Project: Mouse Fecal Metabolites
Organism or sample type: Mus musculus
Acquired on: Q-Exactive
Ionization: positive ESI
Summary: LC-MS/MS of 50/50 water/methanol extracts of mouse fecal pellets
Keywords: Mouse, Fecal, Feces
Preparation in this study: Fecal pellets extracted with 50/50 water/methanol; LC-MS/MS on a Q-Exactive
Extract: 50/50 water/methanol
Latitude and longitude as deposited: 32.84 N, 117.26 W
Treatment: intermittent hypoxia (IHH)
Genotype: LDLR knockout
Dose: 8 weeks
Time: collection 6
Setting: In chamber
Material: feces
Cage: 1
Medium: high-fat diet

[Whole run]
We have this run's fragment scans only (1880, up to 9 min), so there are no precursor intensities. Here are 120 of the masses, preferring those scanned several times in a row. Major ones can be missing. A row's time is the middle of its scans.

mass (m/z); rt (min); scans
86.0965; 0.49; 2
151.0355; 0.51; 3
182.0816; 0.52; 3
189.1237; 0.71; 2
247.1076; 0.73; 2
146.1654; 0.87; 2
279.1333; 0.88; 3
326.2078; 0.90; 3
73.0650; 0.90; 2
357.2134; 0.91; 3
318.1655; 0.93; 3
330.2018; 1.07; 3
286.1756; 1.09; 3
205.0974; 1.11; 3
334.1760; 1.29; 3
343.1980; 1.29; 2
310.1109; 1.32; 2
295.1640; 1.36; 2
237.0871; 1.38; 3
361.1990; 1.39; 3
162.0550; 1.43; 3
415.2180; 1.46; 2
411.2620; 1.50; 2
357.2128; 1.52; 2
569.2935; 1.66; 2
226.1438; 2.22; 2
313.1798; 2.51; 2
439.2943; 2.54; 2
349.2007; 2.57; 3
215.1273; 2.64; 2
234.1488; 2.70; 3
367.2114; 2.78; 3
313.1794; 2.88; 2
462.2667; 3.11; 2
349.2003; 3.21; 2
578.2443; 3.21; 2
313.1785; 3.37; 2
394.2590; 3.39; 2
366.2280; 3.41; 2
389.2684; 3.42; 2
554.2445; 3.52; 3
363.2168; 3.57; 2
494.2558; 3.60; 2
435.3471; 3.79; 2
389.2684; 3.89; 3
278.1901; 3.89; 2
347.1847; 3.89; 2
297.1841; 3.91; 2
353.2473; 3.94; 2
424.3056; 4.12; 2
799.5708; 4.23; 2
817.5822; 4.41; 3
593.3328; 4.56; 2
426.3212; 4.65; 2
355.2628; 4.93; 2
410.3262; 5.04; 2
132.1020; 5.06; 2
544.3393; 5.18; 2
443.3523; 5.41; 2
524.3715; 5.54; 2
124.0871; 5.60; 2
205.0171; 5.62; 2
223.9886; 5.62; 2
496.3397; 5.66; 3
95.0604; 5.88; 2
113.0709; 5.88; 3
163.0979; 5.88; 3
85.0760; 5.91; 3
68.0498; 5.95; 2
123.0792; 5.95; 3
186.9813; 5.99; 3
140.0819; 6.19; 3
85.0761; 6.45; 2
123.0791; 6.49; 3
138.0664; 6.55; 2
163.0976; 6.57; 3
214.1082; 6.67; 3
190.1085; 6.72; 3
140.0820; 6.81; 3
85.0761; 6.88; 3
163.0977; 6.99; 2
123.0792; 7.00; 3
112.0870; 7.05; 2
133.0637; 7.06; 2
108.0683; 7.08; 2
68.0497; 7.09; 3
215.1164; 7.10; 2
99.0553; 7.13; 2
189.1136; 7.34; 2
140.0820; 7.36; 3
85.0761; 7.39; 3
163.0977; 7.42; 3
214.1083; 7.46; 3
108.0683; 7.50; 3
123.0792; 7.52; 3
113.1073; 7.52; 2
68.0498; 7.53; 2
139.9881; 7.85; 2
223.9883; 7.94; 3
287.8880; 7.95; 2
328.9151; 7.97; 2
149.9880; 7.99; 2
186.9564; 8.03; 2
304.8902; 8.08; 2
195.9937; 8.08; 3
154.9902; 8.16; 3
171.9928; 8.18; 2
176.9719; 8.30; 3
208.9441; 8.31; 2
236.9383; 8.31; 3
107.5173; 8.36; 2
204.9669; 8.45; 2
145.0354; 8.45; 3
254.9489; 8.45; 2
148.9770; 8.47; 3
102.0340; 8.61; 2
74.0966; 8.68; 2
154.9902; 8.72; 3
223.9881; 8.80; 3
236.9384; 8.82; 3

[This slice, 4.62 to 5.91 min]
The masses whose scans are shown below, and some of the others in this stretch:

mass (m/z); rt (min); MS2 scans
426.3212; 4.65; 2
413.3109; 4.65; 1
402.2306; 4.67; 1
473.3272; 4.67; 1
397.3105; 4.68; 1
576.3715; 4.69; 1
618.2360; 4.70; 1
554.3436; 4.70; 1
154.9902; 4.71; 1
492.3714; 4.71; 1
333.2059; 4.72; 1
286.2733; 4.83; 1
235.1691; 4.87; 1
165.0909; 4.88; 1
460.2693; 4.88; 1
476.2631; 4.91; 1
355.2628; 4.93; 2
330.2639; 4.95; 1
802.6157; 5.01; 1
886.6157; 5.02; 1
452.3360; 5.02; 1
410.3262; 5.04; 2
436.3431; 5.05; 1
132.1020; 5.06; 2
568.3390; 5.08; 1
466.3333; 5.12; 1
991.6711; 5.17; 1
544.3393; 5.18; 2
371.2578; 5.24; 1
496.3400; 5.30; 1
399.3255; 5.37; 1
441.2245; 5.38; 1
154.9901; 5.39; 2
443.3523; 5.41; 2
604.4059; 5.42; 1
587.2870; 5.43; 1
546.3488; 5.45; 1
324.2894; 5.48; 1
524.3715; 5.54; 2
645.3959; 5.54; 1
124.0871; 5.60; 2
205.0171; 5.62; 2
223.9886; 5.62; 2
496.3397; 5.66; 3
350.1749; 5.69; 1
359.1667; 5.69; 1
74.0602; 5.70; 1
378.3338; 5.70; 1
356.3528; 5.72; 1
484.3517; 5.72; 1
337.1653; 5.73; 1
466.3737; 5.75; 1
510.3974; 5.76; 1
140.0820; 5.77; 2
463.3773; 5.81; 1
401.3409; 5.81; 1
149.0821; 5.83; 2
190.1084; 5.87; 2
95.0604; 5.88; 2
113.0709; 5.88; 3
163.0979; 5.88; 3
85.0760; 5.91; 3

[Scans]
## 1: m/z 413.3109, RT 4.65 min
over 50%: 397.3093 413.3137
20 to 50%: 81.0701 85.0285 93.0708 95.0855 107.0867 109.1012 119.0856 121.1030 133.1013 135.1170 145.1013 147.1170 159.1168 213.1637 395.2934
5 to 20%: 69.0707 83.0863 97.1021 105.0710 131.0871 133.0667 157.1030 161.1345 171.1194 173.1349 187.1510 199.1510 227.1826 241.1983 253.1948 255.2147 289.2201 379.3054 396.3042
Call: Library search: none. No formula scored well. Fragments with one fitting formula: 159.1168 C12H15+, 147.1170 C11H15+, 145.1013 C11H13+, 135.1170 C10H15+, 133.1013 C10H13+, 119.0856 C9H11+, 109.1012 C8H13+, 107.0867 C8H11+, 105.0710 C8H9+, 97.1021 C7H13+, 95.0855 C7H11+, 93.0708 C7H9+, 85.0285 C4H5O2+, 83.0863 C6H11+, 81.0701 C6H9+, 69.0707 C5H9+.

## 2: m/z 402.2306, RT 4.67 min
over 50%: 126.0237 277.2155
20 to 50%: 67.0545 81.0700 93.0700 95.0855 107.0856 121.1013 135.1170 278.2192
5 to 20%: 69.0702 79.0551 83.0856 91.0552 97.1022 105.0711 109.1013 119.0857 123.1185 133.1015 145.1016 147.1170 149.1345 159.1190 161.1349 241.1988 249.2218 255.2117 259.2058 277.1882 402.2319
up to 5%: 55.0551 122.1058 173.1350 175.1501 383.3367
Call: Best ion formula, uncertain: C20H36NO5S+. Confidence 0.66.
Assigned peaks:
- m/z 402.2319 C20H36NO5S+ (precursor)
- m/z 277.2155 C18H29O2+
- m/z 259.2058 C18H27O+
- m/z 255.2117 C19H27+
- m/z 249.2218 C17H29O+
- m/z 241.1988 C15H29S+
- m/z 173.1350 C10H21S+
- m/z 161.1349 C9H21S+
- m/z 147.1170 C11H15+
- m/z 145.1016 C11H13+
- m/z 135.1170 C10H15+
- m/z 133.1015 C10H13+
- m/z 121.1013 C9H13+
- m/z 119.0857 C9H11+
- m/z 109.1013 C8H13+
- m/z 107.0856 C8H11+
- m/z 97.1022 C7H13+
- m/z 95.0855 C7H11+
- m/z 93.0700 C7H9+
- m/z 91.0552 C7H7+
- m/z 83.0856 C6H11+
- m/z 81.0700 C6H9+
- m/z 79.0551 C6H7+
- m/z 69.0702 C5H9+
- m/z 67.0545 C5H7+
- m/z 55.0551 C4H7+

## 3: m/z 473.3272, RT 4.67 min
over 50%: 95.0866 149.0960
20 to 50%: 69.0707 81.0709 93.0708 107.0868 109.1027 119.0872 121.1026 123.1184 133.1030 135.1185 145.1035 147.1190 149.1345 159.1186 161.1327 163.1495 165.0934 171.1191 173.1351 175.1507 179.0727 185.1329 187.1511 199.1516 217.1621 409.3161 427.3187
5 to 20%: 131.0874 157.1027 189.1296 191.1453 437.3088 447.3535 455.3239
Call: Composition C29H45O5+; not identified further. This scan alone may not settle the call. Some main peaks are unassigned, so the spectrum may be mixed.

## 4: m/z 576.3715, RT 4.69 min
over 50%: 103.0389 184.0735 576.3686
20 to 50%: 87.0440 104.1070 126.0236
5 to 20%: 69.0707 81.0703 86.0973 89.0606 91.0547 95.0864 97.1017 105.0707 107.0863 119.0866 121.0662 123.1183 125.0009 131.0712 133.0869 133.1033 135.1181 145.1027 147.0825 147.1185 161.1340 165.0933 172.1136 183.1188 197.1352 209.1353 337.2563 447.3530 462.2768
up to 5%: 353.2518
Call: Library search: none. No formula scored well. Fragments with one fitting formula: 133.0869 C6H13O3+, 119.0866 C9H11+, 107.0863 C8H11+, 105.0707 C8H9+, 104.1070 C5H14NO+, 103.0389 C4H7O3+, 97.1017 C7H13+, 95.0864 C7H11+, 91.0547 C7H7+, 89.0606 C4H9O2+, 87.0440 C4H7O2+, 86.0973 C5H12N+, 81.0703 C6H9+, 69.0707 C5H9+. Possible markers: 104.1070 (choline).

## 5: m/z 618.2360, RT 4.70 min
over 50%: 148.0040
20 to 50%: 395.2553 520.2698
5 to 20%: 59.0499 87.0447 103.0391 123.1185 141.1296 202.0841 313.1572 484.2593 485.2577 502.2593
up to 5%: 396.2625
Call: Ion C26H45NNaO10S2+, likely [M+Na]+ of C26H45NO10S2; structure open. Confidence 0.86.
Assigned peaks:
- m/z 520.2698 C26H43NNaO6S+ (H2O4S lost)
- m/z 484.2593 C21H42NO9S+
- m/z 396.2625 C19H42NO3S2+
- m/z 202.0841 C10H13NNaO2+
- m/z 103.0391 C4H7O3+
- m/z 87.0447 C4H7O2+
- m/z 59.0499 C3H7O+

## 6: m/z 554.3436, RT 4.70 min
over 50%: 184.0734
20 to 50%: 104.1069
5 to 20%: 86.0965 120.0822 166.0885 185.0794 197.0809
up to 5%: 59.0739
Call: Ion C26H53NO9P+, likely [M+H]+ of C26H52NO9P; structure open. Confidence 0.92.
Assigned peaks:
- m/z 197.0809 C10H13O4+
- m/z 184.0734 C5H15NO4P+
- m/z 104.1069 C5H14NO+
- m/z 86.0965 C5H12N+
Possible structures for C26H52NO9P [M+H]+ (probability):
- CC(=O)OC(COCCCCCCCCCCCCCCCC(=O)O)COP(=O)([O-])OCC[N+](C)(C)C 0.23
- not listed 0.77

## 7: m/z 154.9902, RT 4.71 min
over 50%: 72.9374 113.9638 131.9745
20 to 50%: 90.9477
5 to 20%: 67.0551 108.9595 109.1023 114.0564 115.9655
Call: Reads as inorganic or metal-containing ion. Confidence 0.80.

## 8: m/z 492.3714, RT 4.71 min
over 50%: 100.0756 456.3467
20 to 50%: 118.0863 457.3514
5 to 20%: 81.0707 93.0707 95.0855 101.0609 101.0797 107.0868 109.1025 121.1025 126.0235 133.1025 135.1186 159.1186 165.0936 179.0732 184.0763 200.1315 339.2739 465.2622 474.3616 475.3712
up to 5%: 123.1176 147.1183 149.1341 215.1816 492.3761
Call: Best ion formula, uncertain: C29H50NO5+. This scan alone may not settle the call. Confidence 0.60.
Assigned peaks:
- m/z 456.3467 C29H46NO3+ (2 H2O lost)
- m/z 184.0763 C12H10NO+
- m/z 123.1176 C9H15+
- m/z 118.0863 C5H12NO2+
- m/z 100.0756 C5H10NO+
- m/z 95.0855 C7H11+
- m/z 93.0707 C7H9+
- m/z 81.0707 C6H9+

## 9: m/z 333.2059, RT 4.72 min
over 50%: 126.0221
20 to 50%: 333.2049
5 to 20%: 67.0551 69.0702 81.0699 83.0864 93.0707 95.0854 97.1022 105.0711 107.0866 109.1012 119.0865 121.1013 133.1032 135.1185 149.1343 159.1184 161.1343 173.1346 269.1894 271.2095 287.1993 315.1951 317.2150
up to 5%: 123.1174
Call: Ion C20H29O4+, likely [M+H]+ of C20H28O4; structure open.

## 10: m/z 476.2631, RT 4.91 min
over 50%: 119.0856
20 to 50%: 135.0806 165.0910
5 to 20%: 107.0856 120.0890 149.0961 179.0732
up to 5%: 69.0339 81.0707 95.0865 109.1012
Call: Level 3: related to the [M+NH4]+ ion of Eplerenone, COC(=O)C1C=C2CC(=O)CCC2(C)C23OC2CC2(C)C(CCC24CCC(=O)O4)C13, with +C2H4O (+44.0262 Da). That gives C26H34O7 ([M+NH4]+). The link is tentative.
Assigned peaks:
- m/z 149.0961 C10H13O+
- m/z 135.0806 C9H11O+
- m/z 119.0856 C9H11+
- m/z 107.0856 C8H11+
- m/z 69.0339 C4H5O+

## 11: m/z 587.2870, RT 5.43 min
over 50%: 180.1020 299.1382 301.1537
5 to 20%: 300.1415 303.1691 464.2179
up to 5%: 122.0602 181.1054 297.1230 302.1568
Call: Ion C33H39N4O6+, likely [M+H]+ of C33H38N4O6; structure open. Confidence 0.98.
Assigned peaks:
- m/z 464.2179 C26H30N3O5+
- m/z 303.1691 C17H23N2O3+
- m/z 301.1537 C17H21N2O3+
- m/z 299.1382 C17H19N2O3+
- m/z 297.1230 C17H17N2O3+
- m/z 180.1020 C10H14NO2+
- m/z 122.0602 C7H8NO+
Possible structures for C33H38N4O6 [M+H]+ (probability):
- C=CC1=C(C)C(=Cc2[nH]c(Cc3[nH]c(CC4NC(=O)C(C)=C4C=C)c(C)c3CCC(=O)O)c(CCC(=O)O)c2C)NC1=O 0.44
- not listed 0.56

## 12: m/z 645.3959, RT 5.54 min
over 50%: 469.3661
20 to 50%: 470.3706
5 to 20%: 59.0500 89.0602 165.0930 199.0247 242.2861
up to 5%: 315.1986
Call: Ion C35H58NaO9+, likely [M+Na]+ of C35H58O9; structure open. Confidence 0.93.
Assigned peaks:
- m/z 469.3661 C29H50NaO3+
- m/z 199.0247 C8H7O6+
- m/z 59.0500 C3H7O+

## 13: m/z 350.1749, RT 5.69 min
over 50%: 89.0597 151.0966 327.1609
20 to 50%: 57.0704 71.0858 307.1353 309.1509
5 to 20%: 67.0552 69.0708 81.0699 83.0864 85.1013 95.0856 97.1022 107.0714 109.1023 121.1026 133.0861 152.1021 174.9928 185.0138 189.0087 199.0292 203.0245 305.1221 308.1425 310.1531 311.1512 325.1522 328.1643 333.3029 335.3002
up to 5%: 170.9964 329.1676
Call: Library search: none. No formula scored well. Fragments with one fitting formula: 109.1023 C8H13+, 97.1022 C7H13+, 95.0856 C7H11+, 89.0597 C4H9O2+, 85.1013 C6H13+, 83.0864 C6H11+, 81.0699 C6H9+, 71.0858 C5H11+, 69.0708 C5H9+, 67.0552 C5H7+, 57.0704 C4H9+. Possible markers: 89.0597 (polyethylene glycol unit).

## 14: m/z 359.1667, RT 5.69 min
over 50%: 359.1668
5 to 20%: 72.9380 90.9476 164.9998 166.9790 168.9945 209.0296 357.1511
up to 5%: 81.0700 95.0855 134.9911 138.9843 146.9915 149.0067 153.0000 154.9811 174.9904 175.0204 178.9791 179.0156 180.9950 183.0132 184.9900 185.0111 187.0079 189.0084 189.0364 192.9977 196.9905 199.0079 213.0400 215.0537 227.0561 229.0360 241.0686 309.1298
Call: Probably not a sample metabolite as such: iron adduct ion, FeC17H34NOCl+. This scan alone may not settle the call. Confidence 0.80.

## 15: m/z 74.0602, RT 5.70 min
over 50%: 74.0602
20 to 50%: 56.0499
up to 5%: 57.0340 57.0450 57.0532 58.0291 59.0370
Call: Ion C3H8NO+, likely [M+H]+ of C3H7NO; structure open. Confidence 0.96.
Assigned peaks:
- m/z 74.0602 C3H8NO+ (precursor)
- m/z 58.0291 C2H4NO+ (CH4 lost)
- m/z 57.0340 C3H5O+ (NH3 lost)
- m/z 56.0499 C3H6N+ (H2O lost)
Possible structures for C3H7NO [M+H]+ (probability):
- Aminoacetone, CC(=O)CN 0.42
- Acetone oxime, CC(C)=NO 0.06
- N-Methylacetamide, CNC(C)=O 0.03
- 3-Aminopropanal, NCCC=O 0.03
- not listed 0.46

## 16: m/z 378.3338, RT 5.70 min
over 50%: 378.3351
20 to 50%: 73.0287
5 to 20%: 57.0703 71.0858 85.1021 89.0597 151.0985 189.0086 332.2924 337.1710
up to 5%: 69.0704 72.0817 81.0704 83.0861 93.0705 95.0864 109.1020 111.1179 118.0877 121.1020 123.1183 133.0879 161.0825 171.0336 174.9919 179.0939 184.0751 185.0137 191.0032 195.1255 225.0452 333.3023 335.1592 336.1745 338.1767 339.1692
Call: Best ion formula, uncertain: C24H44NO2+. This scan alone may not settle the call. Confidence 0.82.
Assigned peaks:
- m/z 378.3351 C24H44NO2+ (precursor)
- m/z 333.3023 C22H39NO+•
- m/z 195.1255 C11H17NO2+•
- m/z 151.0985 C9H13NO+•
- m/z 121.1020 C9H13+
- m/z 111.1179 C8H15+
- m/z 109.1020 C8H13+
- m/z 95.0864 C7H11+
- m/z 93.0705 C7H9+
- m/z 85.1021 C6H13+
- m/z 83.0861 C6H11+
- m/z 81.0704 C6H9+
- m/z 73.0287 C3H5O2+
- m/z 72.0817 C4H10N+
- m/z 71.0858 C5H11+
- m/z 69.0704 C5H9+
- m/z 57.0703 C4H9+

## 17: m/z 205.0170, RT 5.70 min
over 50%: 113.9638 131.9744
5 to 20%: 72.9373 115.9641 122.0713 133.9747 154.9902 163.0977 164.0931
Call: Probably not a sample metabolite as such: iron adduct ion, FeC7H9N4+. Confidence 0.77.

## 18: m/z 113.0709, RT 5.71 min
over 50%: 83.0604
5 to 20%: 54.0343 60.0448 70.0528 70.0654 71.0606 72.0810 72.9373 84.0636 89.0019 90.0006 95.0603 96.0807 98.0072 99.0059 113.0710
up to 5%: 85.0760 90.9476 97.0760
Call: Ion C5H9N2O+, likely [M+H]+ of C5H8N2O; structure open. Confidence 0.78.
Assigned peaks:
- m/z 113.0710 C5H9N2O+ (precursor)
- m/z 95.0603 C5H7N2+ (H2O lost)
- m/z 85.0760 C4H9N2+ (CO lost)
- m/z 83.0604 C4H7N2+ (CH2O lost)
- m/z 71.0606 C3H7N2+ (C2H2O lost)
- m/z 70.0654 C4H8N+ (HNCO lost)
- m/z 60.0448 C2H6NO+ (C3H3N lost)
- m/z 54.0343 C3H4N+ (C2H5NO lost)

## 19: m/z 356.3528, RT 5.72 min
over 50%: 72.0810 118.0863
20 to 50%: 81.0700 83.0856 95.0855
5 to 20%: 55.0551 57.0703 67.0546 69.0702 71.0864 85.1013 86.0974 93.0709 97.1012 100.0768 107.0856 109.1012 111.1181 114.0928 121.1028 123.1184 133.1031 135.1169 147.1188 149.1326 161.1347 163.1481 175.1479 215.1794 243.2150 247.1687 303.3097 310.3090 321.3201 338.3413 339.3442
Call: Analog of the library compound (CCCCCCCCCCCCCCCCCC(=O)NC(C(=O)O)C(C)C); mass difference -27.9949, -CO. So [M+H]+ of C22H45NO2. Treat the relationship as a lead only.
Assigned peaks:
- m/z 338.3413 C22H44NO+ (H2O lost)
- m/z 175.1479 C13H19+
- m/z 163.1481 C12H19+
- m/z 149.1326 C11H17+
- m/z 135.1169 C10H15+
- m/z 118.0863 C5H12NO2+
- m/z 109.1012 C8H13+
- m/z 107.0856 C8H11+
- m/z 100.0768 C5H10NO+
- m/z 97.1012 C7H13+
- m/z 95.0855 C7H11+
- m/z 93.0709 C7H9+
- m/z 85.1013 C6H13+
- m/z 83.0856 C6H11+
- m/z 81.0700 C6H9+
- m/z 72.0810 C4H10N+
- m/z 71.0864 C5H11+
- m/z 69.0702 C5H9+
- m/z 67.0546 C5H7+
- m/z 57.0703 C4H9+
- m/z 55.0551 C4H7+

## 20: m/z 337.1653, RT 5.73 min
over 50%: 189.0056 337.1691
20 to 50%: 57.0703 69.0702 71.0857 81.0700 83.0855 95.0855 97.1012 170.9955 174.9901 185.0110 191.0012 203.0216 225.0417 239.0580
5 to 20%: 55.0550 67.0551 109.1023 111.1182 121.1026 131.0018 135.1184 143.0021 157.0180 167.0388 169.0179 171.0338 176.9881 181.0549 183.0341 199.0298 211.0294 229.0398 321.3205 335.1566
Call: Reads as metal adduct ion. This scan alone may not settle the call. Confidence 0.84.

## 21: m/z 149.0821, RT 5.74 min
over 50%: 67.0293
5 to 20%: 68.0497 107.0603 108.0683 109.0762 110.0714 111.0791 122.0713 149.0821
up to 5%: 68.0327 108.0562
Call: Ion C7H9N4+, likely [M+H]+ of C7H8N4; structure open. Confidence 0.79.
Assigned peaks:
- m/z 149.0821 C7H9N4+ (precursor)
- m/z 122.0713 C6H8N3+ (HCN lost)
- m/z 110.0714 C5H8N3+ (C2HN lost)
- m/z 109.0762 C6H9N2+ (CN2 lost)
- m/z 108.0683 C6H8N2+•
- m/z 108.0562 C5H6N3+ (C2H3N lost)
- m/z 107.0603 C6H7N2+ (CH2N2 lost)
- m/z 68.0497 C4H6N+ (C3H3N3 lost)
- m/z 67.0293 C3H3N2+ (C4H6N2 lost)
Possible structures for C7H8N4 [M+H]+ (probability):
- (2,6-dimethylpyrimidin-4-yl)cyanamide, Cc1cc(NC#N)nc(C)n1 0.22
- (4,6-Dimethylpyrimidin-2-yl)cyanamide, Cc1cc(C)nc(NC#N)n1 0.14
- 5,7-dimethyl-[1,2,4]triazolo[1,5-a]pyrimidine, Cc1cc(C)n2ncnc2n1 0.10
- not listed 0.54

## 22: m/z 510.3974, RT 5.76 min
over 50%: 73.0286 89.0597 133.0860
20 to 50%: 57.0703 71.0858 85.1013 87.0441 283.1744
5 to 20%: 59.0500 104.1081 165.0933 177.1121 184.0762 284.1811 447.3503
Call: Ion C26H56NO8+, likely [M+NH4]+ of C26H52O8; structure open. Confidence 0.95.
Assigned peaks:
- m/z 283.1744 C12H27O7+
- m/z 177.1121 C8H17O4+
- m/z 133.0860 C6H13O3+
- m/z 89.0597 C4H9O2+
- m/z 87.0441 C4H7O2+
- m/z 85.1013 C6H13+
- m/z 73.0286 C3H5O2+
- m/z 71.0858 C5H11+
- m/z 59.0500 C3H7O+
- m/z 57.0703 C4H9+
Possible structures for C26H52O8 [M+NH4]+ (probability):
- CCCCCCCCCCCCCOCCOCCOCCOCCOCCOCCOC=O (in silico) 0.05
- CCCCCCCCCCCCCC(=O)OCCOCCOCCOCCOCCOCCO 0.05
- not listed 0.90

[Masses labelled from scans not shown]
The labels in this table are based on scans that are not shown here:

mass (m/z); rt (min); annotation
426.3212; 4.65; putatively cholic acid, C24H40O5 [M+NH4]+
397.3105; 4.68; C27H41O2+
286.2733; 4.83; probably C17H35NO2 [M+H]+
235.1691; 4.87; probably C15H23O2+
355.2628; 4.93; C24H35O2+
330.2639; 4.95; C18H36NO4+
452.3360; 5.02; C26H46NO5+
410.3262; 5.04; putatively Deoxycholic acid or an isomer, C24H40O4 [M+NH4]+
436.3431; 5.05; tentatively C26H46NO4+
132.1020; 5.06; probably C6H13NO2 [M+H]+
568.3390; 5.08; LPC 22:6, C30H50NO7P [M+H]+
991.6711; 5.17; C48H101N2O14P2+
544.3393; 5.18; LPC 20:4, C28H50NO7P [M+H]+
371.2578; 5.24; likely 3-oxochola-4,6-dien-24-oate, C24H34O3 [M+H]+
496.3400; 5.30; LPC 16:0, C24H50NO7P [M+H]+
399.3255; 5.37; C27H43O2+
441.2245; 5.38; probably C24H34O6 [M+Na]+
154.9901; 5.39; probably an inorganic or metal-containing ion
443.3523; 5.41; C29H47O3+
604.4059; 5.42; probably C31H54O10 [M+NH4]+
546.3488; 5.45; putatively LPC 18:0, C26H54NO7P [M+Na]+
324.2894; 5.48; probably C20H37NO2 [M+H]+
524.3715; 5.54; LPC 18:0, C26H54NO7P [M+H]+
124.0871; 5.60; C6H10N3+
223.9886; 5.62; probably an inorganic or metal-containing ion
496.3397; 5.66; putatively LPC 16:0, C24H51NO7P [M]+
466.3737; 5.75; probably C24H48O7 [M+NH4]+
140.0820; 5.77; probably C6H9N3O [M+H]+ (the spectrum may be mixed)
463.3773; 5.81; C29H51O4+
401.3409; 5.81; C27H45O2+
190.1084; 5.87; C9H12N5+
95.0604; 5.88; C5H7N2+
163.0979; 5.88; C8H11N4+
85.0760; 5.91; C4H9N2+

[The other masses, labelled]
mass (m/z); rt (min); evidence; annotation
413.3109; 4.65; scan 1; unknown
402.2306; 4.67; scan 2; tentatively C20H36NO5S+
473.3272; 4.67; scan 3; probably C29H45O5+ (the spectrum may be mixed)
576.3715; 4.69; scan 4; unknown
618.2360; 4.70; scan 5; probably C26H45NO10S2 [M+Na]+
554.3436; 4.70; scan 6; probably C26H52NO9P [M+H]+
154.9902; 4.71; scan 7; probably an inorganic or metal-containing ion
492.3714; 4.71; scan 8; tentatively C29H50NO5+
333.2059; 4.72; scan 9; probably C20H28O4 [M+H]+
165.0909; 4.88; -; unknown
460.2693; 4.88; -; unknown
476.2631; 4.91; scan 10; probably C26H34O7 [M+NH4]+
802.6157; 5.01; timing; probably [2M+NH4]+ of the molecule that gives 410.3262 (putatively Deoxycholic acid or an isomer)
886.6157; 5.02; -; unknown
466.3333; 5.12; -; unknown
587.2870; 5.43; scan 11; probably C33H38N4O6 [M+H]+
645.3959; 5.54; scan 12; probably C35H58O9 [M+Na]+
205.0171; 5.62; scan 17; probably an iron adduct ion
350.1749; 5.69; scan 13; unknown
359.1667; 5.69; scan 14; probably an iron adduct ion
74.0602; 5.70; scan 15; probably C3H7NO [M+H]+
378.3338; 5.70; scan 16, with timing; tentatively C24H44NO2+, though it may just be [M+Na]+ of the molecule that gives 356.3528 (C22H45NO2)
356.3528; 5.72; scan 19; probably C22H45NO2 [M+H]+
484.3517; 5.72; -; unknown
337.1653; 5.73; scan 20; probably a metal adduct ion
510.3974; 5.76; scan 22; probably C26H52O8 [M+NH4]+
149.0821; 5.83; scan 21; probably C7H8N4 [M+H]+
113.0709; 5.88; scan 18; probably C5H8N2O [M+H]+

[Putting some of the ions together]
- At 5.04 min, 2 masses probably come from one molecule, putatively Deoxycholic acid or an isomer (C24H40O4): 410.3262 [M+NH4]+ and 802.6157 [2M+NH4]+.